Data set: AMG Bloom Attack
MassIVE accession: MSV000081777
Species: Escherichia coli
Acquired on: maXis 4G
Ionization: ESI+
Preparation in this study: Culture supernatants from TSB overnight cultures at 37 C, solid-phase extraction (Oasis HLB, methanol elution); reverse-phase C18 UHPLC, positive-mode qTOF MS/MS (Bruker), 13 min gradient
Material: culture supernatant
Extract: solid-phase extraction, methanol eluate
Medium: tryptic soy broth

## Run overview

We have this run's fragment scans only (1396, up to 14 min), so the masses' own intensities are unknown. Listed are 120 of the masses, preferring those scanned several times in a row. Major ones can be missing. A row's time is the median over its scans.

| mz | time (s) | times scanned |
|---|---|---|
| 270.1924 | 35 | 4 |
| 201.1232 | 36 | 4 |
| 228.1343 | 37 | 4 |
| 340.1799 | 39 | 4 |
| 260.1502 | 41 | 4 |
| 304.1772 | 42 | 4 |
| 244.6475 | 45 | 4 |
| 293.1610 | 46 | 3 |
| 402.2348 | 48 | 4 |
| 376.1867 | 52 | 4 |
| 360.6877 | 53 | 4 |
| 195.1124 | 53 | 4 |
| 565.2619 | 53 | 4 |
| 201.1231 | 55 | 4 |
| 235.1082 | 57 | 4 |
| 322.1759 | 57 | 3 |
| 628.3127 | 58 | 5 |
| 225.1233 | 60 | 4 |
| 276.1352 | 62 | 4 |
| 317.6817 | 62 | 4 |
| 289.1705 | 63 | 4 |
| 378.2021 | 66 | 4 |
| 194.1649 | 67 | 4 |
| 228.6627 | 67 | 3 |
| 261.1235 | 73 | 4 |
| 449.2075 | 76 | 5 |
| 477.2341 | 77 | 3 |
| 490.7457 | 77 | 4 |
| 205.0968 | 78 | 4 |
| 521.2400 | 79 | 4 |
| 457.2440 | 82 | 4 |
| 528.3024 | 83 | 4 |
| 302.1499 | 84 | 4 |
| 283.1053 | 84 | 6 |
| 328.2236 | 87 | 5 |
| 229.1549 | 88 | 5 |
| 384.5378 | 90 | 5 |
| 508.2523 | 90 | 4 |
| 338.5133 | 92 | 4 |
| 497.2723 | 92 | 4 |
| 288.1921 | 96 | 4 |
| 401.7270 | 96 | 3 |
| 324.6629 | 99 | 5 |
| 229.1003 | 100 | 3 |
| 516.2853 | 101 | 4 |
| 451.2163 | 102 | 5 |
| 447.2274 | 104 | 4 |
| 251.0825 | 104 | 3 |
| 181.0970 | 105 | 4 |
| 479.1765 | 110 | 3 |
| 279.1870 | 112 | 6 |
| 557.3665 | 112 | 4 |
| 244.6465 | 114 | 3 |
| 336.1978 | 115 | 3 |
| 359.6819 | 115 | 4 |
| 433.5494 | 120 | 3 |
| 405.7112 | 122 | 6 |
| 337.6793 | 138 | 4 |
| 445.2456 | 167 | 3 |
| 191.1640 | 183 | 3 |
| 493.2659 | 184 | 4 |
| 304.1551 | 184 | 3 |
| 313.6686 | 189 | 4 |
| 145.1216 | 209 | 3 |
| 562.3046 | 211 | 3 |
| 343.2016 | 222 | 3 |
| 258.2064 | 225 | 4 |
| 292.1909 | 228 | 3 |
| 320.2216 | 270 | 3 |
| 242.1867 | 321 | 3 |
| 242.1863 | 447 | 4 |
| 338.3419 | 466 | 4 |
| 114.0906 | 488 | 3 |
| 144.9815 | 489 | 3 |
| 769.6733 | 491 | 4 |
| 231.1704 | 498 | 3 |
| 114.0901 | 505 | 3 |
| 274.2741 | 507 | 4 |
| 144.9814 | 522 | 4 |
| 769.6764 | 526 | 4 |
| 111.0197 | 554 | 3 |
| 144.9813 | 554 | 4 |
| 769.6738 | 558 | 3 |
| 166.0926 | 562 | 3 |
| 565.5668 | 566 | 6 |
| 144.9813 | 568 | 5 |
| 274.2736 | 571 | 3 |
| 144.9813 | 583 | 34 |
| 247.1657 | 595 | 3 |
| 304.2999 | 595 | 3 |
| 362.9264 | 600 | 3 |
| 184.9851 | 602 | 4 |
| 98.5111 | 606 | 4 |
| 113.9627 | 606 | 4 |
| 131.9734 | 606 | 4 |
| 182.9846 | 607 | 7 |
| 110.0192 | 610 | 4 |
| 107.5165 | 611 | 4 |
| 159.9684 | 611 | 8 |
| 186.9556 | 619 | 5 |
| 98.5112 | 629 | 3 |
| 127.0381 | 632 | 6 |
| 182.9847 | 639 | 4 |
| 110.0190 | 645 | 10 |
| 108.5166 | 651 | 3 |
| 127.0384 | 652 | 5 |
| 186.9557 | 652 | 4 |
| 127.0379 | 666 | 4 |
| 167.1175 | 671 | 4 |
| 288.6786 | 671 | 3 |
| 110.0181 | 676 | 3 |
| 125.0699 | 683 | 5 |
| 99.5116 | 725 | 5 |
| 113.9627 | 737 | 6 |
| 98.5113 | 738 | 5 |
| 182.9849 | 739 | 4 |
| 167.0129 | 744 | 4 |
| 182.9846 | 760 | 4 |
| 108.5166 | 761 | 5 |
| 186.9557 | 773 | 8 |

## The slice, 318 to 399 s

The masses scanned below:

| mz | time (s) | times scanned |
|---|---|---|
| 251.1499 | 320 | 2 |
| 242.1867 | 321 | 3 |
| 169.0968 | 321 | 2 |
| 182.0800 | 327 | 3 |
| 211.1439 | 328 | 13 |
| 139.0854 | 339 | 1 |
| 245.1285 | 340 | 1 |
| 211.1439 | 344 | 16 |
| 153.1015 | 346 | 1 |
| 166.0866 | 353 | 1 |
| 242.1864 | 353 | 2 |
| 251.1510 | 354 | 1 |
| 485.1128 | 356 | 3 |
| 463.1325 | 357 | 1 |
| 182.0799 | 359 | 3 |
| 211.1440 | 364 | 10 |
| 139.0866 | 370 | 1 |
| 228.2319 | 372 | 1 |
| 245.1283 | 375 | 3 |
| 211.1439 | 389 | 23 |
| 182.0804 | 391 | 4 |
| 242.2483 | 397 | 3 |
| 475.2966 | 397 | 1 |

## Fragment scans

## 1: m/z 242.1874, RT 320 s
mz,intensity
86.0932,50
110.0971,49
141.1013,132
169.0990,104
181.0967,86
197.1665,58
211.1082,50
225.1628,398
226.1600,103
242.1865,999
Best ion formula, uncertain: C12H24N3O2+. This scan alone may not settle the call.

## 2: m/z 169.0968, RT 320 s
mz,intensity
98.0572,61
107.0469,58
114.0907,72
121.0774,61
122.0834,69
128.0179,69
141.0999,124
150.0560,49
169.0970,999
C8H13N2O2+; most likely C8H12N2O2 as [M+H]+. No structure assigned. (p = 0.73).
Possible structures for C8H12N2O2 [M+H]+ (probability):
  2-(2,6-dimethyl-3-oxomorpholin-4-yl)acetonitrile, CC1CN(CC#N)C(=O)C(C)O1 (0.09)
  CN1CC(=O)C2C1CCN2C=O (0.03)
  other (0.88)
Peak formulas, by exact mass:
  107.0469 C7H7O+ loss of CH6N2O
  114.0907 C6H12NO+ loss of C2HNO
  141.0999 C7H13N2O+ loss of CO
  169.0970 C8H13N2O2+ (precursor)

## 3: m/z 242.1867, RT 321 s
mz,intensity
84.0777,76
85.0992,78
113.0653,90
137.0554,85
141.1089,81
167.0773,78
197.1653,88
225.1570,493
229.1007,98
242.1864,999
Best ion formula, uncertain: C12H24N3O2+. This scan alone may not settle the call.

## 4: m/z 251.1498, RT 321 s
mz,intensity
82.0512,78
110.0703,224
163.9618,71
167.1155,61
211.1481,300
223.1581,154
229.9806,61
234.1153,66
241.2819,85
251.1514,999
Best ion formula, uncertain: C12H19N4O2+. This scan alone may not settle the call.

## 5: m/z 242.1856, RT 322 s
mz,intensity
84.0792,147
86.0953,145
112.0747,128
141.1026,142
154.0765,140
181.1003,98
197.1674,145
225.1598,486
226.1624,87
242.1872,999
Best ion formula, uncertain: C12H24N3O2+. This scan alone may not settle the call.

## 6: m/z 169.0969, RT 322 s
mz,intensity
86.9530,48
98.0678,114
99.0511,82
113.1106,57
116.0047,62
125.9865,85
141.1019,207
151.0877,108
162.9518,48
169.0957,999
Best ion formula, uncertain: C8H13N2O2+.

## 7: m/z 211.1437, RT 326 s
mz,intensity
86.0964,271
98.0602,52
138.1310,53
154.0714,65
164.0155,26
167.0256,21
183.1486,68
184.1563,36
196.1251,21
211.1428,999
C11H19N2O2+; most likely C11H18N2O2 as [M+H]+. No structure assigned. (p = 0.72). Likely class: Carboxylic acids and derivatives.
Possible structures for C11H18N2O2 [M+H]+ (probability):
  Cyclo(proline-leucine), CC(C)CC1NC(=O)C2CCCN2C1=O (0.12)
  CCCCC1NC(=O)C2CCCN2C1=O (0.03)
  other (0.85)
Peak formulas, by exact mass:
  86.0964 C5H12N+
  98.0602 C5H8NO+
  183.1486 C10H19N2O+ loss of CO
  211.1428 C11H19N2O2+ (precursor)

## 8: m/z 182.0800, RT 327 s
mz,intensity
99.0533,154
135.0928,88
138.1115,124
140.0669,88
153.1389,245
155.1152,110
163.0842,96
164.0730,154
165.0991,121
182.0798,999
Best ion formula, uncertain: C9H12NO3+. This scan alone may not settle the call.

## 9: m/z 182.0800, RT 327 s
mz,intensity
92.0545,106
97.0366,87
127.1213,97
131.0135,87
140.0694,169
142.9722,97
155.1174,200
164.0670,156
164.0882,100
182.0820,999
Best ion formula, uncertain: C9H12NO3+. This scan alone may not settle the call.

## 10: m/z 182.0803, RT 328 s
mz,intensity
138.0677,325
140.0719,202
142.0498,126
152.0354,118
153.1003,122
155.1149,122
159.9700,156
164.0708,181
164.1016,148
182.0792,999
Best ion formula, uncertain: C9H12NO3+. This scan alone may not settle the call.

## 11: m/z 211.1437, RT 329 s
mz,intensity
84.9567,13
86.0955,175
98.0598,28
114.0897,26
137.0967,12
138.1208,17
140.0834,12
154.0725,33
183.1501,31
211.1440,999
Composition C11H19N2O2+; not identified further. (p = 0.95). Likely class: Carboxylic acids and derivatives.
Possible structures for C11H18N2O2 [M+H]+ (probability):
  Cyclo(proline-leucine), CC(C)CC1NC(=O)C2CCCN2C1=O (0.09)
  CCCCC1NC(=O)C2CCCN2C1=O (0.08)
  other (0.83)
Peak formulas, by exact mass:
  86.0955 C5H12N+
  98.0598 C5H8NO+
  114.0897 C6H12NO+ loss of C5H7NO
  137.0967 C9H13O+ loss of C2H6N2O
  211.1440 C11H19N2O2+ (precursor)

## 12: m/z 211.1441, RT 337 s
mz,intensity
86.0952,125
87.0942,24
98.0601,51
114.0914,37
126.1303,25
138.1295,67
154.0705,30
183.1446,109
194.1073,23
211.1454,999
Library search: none. No confident formula. Fragments with one fitting formula: 86.0952 C5H12N+. Possible markers: 86.0952 (leucine or isoleucine immonium).

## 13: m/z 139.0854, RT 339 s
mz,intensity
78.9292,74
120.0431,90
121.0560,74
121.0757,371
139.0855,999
C7H11N2O+; most likely C7H10N2O as [M+H]+. No structure assigned. This scan alone may not settle the call. (p = 0.84).
Peak formulas, by exact mass:
  121.0757 C7H9N2+ loss of H2O
  139.0855 C7H11N2O+ (precursor)

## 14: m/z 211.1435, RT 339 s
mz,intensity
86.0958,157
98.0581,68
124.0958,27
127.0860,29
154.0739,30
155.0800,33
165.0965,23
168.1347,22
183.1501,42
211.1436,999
Best ion formula, uncertain: C11H19N2O2+. (p = 0.87). Likely class: Carboxylic acids and derivatives.
Possible structures for C11H18N2O2 [M+H]+ (probability):
  Cyclo(proline-leucine), CC(C)CC1NC(=O)C2CCCN2C1=O (0.10)
  other (0.90)
Peak formulas, by exact mass:
  86.0958 C5H12N+
  98.0581 C5H8NO+
  127.0860 C6H11N2O+ loss of C5H8O
  155.0800 C7H11N2O2+ loss of C4H8
  211.1436 C11H19N2O2+ (precursor)

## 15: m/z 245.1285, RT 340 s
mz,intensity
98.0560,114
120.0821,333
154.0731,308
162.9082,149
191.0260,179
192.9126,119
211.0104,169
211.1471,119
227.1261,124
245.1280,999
Best ion formula, uncertain: C14H17N2O2+.

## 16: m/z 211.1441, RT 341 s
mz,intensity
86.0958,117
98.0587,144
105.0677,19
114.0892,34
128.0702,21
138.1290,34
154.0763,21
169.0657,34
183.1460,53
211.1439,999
Tentatively Cyclo(proline-leucine), CC(C)CC1NC(=O)C2CCCN2C1=O or a related isomer (C11H18N2O2, [M+H]+). (p = 0.63). Likely class: Carboxylic acids and derivatives.
Possible structures for C11H18N2O2 [M+H]+ (probability):
  Cyclo(proline-leucine), CC(C)CC1NC(=O)C2CCCN2C1=O (0.43)
  CCCCC1NC(=O)C2CCCN2C1=O (0.07)
  other (0.50)
Peak formulas, by exact mass:
  86.0958 C5H12N+
  98.0587 C5H8NO+
  105.0677 C8H9+
  114.0892 C6H12NO+ loss of C5H7NO
  128.0702 C6H10NO2+ loss of C5H9N
  211.1439 C11H19N2O2+ (precursor)

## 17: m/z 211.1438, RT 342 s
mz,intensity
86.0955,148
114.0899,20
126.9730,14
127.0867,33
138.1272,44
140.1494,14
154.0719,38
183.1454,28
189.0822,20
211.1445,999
Best ion formula, uncertain: C11H19N2O2+. (p = 0.84). Likely class: Carboxylic acids and derivatives.
Possible structures for C11H18N2O2 [M+H]+ (probability):
  CCCCC1NC(=O)C2CCCN2C1=O (0.07)
  Cyclo(proline-leucine), CC(C)CC1NC(=O)C2CCCN2C1=O (0.06)
  other (0.87)
Peak formulas, by exact mass:
  86.0955 C5H12N+
  114.0899 C6H12NO+ loss of C5H7NO
  127.0867 C6H11N2O+ loss of C5H8O
  138.1272 C9H16N+ loss of C2H3NO2
  211.1445 C11H19N2O2+ (precursor)

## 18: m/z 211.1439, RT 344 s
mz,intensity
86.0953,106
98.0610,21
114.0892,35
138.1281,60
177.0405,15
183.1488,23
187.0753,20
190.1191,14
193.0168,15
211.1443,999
Tentatively Cyclo(proline-leucine), CC(C)CC1NC(=O)C2CCCN2C1=O or a related isomer (C11H18N2O2, [M+H]+). (p = 0.50). Likely class: Carboxylic acids and derivatives.
Possible structures for C11H18N2O2 [M+H]+ (probability):
  Cyclo(proline-leucine), CC(C)CC1NC(=O)C2CCCN2C1=O (0.43)
  CCCCC1NC(=O)C2CCCN2C1=O (0.05)
  other (0.52)
Peak formulas, by exact mass:
  86.0953 C5H12N+
  98.0610 C5H8NO+
  114.0892 C6H12NO+ loss of C5H7NO
  138.1281 C9H16N+ loss of C2H3NO2
  183.1488 C10H19N2O+ loss of CO
  211.1443 C11H19N2O2+ (precursor)

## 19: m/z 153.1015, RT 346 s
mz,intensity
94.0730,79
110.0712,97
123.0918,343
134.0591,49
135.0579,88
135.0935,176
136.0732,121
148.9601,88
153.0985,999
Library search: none. No confident formula. Precursor loses NH3 to 136.0732. Fragments with one fitting formula: 123.0918 C7H11N2+.

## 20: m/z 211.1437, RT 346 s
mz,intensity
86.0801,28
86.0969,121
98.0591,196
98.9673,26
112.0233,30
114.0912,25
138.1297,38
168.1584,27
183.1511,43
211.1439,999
C11H19N2O2+; most likely C11H18N2O2 as [M+H]+. No structure assigned. (p = 0.81). Likely class: Carboxylic acids and derivatives.
Possible structures for C11H18N2O2 [M+H]+ (probability):
  Cyclo(proline-leucine), CC(C)CC1NC(=O)C2CCCN2C1=O (0.25)
  CCCCC1NC(=O)C2CCCN2C1=O (0.04)
  other (0.71)
Peak formulas, by exact mass:
  86.0969 C5H12N+
  98.0591 C5H8NO+
  114.0912 C6H12NO+ loss of C5H7NO
  211.1439 C11H19N2O2+ (precursor)

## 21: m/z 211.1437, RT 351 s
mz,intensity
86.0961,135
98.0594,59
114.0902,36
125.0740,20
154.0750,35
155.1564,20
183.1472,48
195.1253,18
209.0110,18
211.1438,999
Tentatively Cyclo(proline-leucine), CC(C)CC1NC(=O)C2CCCN2C1=O or a related isomer (C11H18N2O2, [M+H]+). (p = 0.57).
Peak formulas, by exact mass:
  86.0961 C5H12N+
  98.0594 C5H8NO+
  114.0902 C6H12NO+ loss of C5H7NO
  183.1472 C10H19N2O+ loss of CO
  211.1438 C11H19N2O2+ (precursor)

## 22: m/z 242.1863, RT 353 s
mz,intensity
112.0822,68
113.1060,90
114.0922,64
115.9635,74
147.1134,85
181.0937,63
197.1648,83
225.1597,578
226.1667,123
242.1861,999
Best ion formula, uncertain: C12H24N3O2+. This scan alone may not settle the call. (p = 0.79).
Possible structures for C12H23N3O2 [M+H]+ (probability):
  3-(4-aminobutyl)-6-(2-methylpropyl)piperazine-2,5-dione, CC(C)CC1NC(=O)C(CCCCN)NC1=O (0.14)
  3-(4-aminobutyl)-6-[(2S)-butan-2-yl]piperazine-2,5-dione, CCC(C)C1NC(=O)C(CCCCN)NC1=O (in silico) (0.04)
  other (0.82)
Peak formulas, by exact mass:
  113.1060 C6H13N2+
  114.0922 C6H12NO+
  147.1134 C6H15N2O2+ loss of C6H9N
  197.1648 C11H21N2O+ loss of CH3NO
  225.1597 C12H21N2O2+ loss of NH3
  242.1861 C12H24N3O2+ (precursor)

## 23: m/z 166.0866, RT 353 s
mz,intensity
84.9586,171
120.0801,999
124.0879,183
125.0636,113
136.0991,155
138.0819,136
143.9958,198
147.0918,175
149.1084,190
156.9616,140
C9H12NO2+; most likely C9H11NO2 as [M+H]+. No structure assigned.

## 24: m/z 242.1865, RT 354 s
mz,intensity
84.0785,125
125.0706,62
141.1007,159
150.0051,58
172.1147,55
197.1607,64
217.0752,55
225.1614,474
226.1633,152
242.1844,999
Best ion formula, uncertain: C12H24N3O2+.

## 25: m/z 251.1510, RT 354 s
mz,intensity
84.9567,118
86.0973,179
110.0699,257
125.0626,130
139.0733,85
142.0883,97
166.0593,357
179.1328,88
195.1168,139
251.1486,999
C12H19N4O2+; most likely C12H18N4O2 as [M+H]+. No structure assigned. This scan alone may not settle the call. (p = 0.75).
Peak formulas, by exact mass:
  86.0973 C5H12N+
  110.0699 C5H8N3+
  166.0593 C7H8N3O2+ loss of C5H11N
  251.1486 C12H19N4O2+ (precursor)

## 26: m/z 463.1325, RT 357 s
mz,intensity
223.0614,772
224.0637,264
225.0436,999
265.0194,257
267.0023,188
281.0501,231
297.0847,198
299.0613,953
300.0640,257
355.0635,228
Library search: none. No confident formula.

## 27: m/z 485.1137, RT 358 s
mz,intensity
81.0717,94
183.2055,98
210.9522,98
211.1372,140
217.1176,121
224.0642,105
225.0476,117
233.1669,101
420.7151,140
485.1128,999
Composition C23H21F3N2NaO3S+; not identified further. This ion alone may not settle the call. (p = 0.95).
Peak formulas, by exact mass:
  224.0642 C10H10F3NNa+
  485.1128 C23H21F3N2NaO3S+ (precursor)

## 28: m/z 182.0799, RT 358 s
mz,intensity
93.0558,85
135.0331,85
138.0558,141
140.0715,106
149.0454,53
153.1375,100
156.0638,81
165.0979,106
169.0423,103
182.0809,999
Best ion formula, uncertain: C9H12NO3+. This scan alone may not settle the call.

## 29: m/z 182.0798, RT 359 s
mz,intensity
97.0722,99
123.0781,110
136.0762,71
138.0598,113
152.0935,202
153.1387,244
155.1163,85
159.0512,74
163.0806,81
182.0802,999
Best ion formula, uncertain: C9H12NO3+. This scan alone may not settle the call.

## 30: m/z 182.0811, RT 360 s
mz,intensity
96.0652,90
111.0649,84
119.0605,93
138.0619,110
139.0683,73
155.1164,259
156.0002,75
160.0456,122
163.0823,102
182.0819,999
Composition C9H12NO3+; not identified further. This scan alone may not settle the call.

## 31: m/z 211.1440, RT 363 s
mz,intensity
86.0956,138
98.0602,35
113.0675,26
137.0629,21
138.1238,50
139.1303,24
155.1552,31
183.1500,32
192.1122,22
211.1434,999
C11H19N2O2+; most likely C11H18N2O2 as [M+H]+. No structure assigned. (p = 0.79). Likely class: Carboxylic acids and derivatives.
Possible structures for C11H18N2O2 [M+H]+ (probability):
  Cyclo(proline-leucine), CC(C)CC1NC(=O)C2CCCN2C1=O (0.10)
  CCCCC1NC(=O)C2CCCN2C1=O (0.07)
  other (0.83)
Peak formulas, by exact mass:
  86.0956 C5H12N+
  98.0602 C5H8NO+
  183.1500 C10H19N2O+ loss of CO
  211.1434 C11H19N2O2+ (precursor)

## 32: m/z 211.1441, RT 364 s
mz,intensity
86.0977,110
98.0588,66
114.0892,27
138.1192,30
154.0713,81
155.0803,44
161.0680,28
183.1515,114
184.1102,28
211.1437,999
Composition C11H19N2O2+; not identified further.

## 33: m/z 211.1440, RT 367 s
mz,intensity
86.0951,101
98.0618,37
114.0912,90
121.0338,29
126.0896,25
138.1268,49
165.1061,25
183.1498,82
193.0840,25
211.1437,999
Tentatively Cyclo(proline-leucine), CC(C)CC1NC(=O)C2CCCN2C1=O or a related isomer (C11H18N2O2, [M+H]+). (p = 0.63). Likely class: Carboxylic acids and derivatives.
Possible structures for C11H18N2O2 [M+H]+ (probability):
  Cyclo(proline-leucine), CC(C)CC1NC(=O)C2CCCN2C1=O (0.43)
  CCCCC1NC(=O)C2CCCN2C1=O (0.08)
  other (0.49)
Peak formulas, by exact mass:
  86.0951 C5H12N+
  114.0912 C6H12NO+ loss of C5H7NO
  126.0896 C7H12NO+ loss of C4H7NO
  138.1268 C9H16N+ loss of C2H3NO2
  183.1498 C10H19N2O+ loss of CO
  211.1437 C11H19N2O2+ (precursor)

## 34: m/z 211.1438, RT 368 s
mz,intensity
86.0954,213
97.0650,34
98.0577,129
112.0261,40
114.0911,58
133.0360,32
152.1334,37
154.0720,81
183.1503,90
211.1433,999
Tentatively Cyclo(proline-leucine), CC(C)CC1NC(=O)C2CCCN2C1=O or a related isomer (C11H18N2O2, [M+H]+). (p = 0.63). Likely class: Carboxylic acids and derivatives.
Possible structures for C11H18N2O2 [M+H]+ (probability):
  Cyclo(proline-leucine), CC(C)CC1NC(=O)C2CCCN2C1=O (0.43)
  CCCCC1NC(=O)C2CCCN2C1=O (0.07)
  other (0.50)
Peak formulas, by exact mass:
  86.0954 C5H12N+
  97.0650 C6H9O+
  114.0911 C6H12NO+ loss of C5H7NO
  211.1433 C11H19N2O2+ (precursor)

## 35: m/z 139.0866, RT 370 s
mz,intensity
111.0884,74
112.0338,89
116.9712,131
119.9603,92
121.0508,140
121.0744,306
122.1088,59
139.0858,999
C7H11N2O+; most likely C7H10N2O as [M+H]+. No structure assigned. (p = 0.88).
Possible structures for C7H10N2O [M+H]+ (probability):
  3,4,5,6-tetrahydro-2H-cyclopenta[c]pyrazole-3a-carbaldehyde, O=CC12CCCC1=NNC2 (0.20)
  3-cyclopropyl-4,5-dihydro-1H-pyrazole-5-carbaldehyde, O=CC1CC(C2CC2)=NN1 (0.09)
  (5-cyclopropyl-1H-imidazol-2-yl)methanol, OCc1ncc(C2CC2)[nH]1 (0.09)
  other (0.62)
Peak formulas, by exact mass:
  121.0744 C7H9N2+ loss of H2O
  139.0858 C7H11N2O+ (precursor)

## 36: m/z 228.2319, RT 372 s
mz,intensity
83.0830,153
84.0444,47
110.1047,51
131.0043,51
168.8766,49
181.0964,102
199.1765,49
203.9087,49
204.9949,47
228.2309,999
Best ion formula, uncertain: C14H30NO+. This scan alone may not settle the call.

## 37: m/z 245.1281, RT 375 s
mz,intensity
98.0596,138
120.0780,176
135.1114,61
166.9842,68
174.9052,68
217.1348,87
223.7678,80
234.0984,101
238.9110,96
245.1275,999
Composition C14H17N2O2+; not identified further. This scan alone may not settle the call.

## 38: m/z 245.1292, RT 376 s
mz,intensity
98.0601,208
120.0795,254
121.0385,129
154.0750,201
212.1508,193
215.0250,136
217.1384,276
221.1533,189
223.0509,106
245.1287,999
C14H17N2O2+; most likely C14H16N2O2 as [M+H]+. No structure assigned.

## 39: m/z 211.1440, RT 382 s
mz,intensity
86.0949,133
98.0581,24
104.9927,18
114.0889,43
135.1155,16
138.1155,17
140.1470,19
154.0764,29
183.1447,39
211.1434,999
C11H19N2O2+; most likely C11H18N2O2 as [M+H]+. No structure assigned.

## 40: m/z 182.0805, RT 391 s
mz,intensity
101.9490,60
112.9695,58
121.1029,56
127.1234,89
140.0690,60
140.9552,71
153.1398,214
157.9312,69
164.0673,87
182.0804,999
Composition C9H12NO3+; not identified further. This scan alone may not settle the call.

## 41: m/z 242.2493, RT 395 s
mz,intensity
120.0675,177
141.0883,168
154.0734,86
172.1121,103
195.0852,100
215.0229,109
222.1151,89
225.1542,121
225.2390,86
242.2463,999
Best ion formula, uncertain: C15H32NO+. This scan alone may not settle the call.

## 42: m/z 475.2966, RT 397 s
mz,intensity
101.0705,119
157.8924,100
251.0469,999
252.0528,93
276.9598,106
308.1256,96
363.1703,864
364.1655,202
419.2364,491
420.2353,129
Best ion formula, uncertain: C28H44O4P+.

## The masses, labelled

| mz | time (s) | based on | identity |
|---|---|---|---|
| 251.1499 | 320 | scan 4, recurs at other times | tentatively C12H19N4O2+ (perhaps background, or a peak's tail) |
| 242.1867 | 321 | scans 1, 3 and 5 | tentatively C12H24N3O2+ |
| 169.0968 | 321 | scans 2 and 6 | probably C8H12N2O2 [M+H]+ |
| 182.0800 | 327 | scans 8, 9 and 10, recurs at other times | tentatively C9H12NO3+ (perhaps background, or a peak's tail) |
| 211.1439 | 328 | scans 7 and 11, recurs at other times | probably C11H18N2O2 [M+H]+ (perhaps background, or a peak's tail) |
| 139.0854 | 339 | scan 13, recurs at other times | probably C7H10N2O [M+H]+ (perhaps background, or a peak's tail) |
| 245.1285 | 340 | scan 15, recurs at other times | tentatively C14H17N2O2+ (perhaps background, or a peak's tail) |
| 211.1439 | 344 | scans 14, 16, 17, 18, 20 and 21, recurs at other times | tentatively Cyclo(proline-leucine) or an isomer, C11H18N2O2 [M+H]+ (perhaps background, or a peak's tail) |
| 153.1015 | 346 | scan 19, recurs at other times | unlabelled (perhaps background, or a peak's tail) |
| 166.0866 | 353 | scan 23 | probably C9H11NO2 [M+H]+ |
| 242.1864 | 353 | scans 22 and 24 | tentatively C12H24N3O2+ |
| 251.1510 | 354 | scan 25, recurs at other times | probably C12H18N4O2 [M+H]+ (perhaps background, or a peak's tail) |
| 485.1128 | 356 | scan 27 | probably C23H21F3N2NaO3S+ |
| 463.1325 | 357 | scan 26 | unlabelled |
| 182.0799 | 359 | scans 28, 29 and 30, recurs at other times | tentatively C9H12NO3+ (perhaps background, or a peak's tail) |
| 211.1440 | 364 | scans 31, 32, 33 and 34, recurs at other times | tentatively Cyclo(proline-leucine) or an isomer, C11H18N2O2 [M+H]+ (perhaps background, or a peak's tail) |
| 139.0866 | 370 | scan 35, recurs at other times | probably C7H10N2O [M+H]+ (perhaps background, or a peak's tail) |
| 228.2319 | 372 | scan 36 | tentatively C14H30NO+ |
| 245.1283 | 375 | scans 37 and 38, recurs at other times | probably C14H16N2O2 [M+H]+ (perhaps background, or a peak's tail) |
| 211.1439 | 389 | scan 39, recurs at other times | probably C11H18N2O2 [M+H]+ (perhaps background, or a peak's tail) |
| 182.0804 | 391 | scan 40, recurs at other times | probably C9H12NO3+ (perhaps background, or a peak's tail) |
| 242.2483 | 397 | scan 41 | tentatively C15H32NO+ |
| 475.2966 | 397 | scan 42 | tentatively C28H44O4P+ |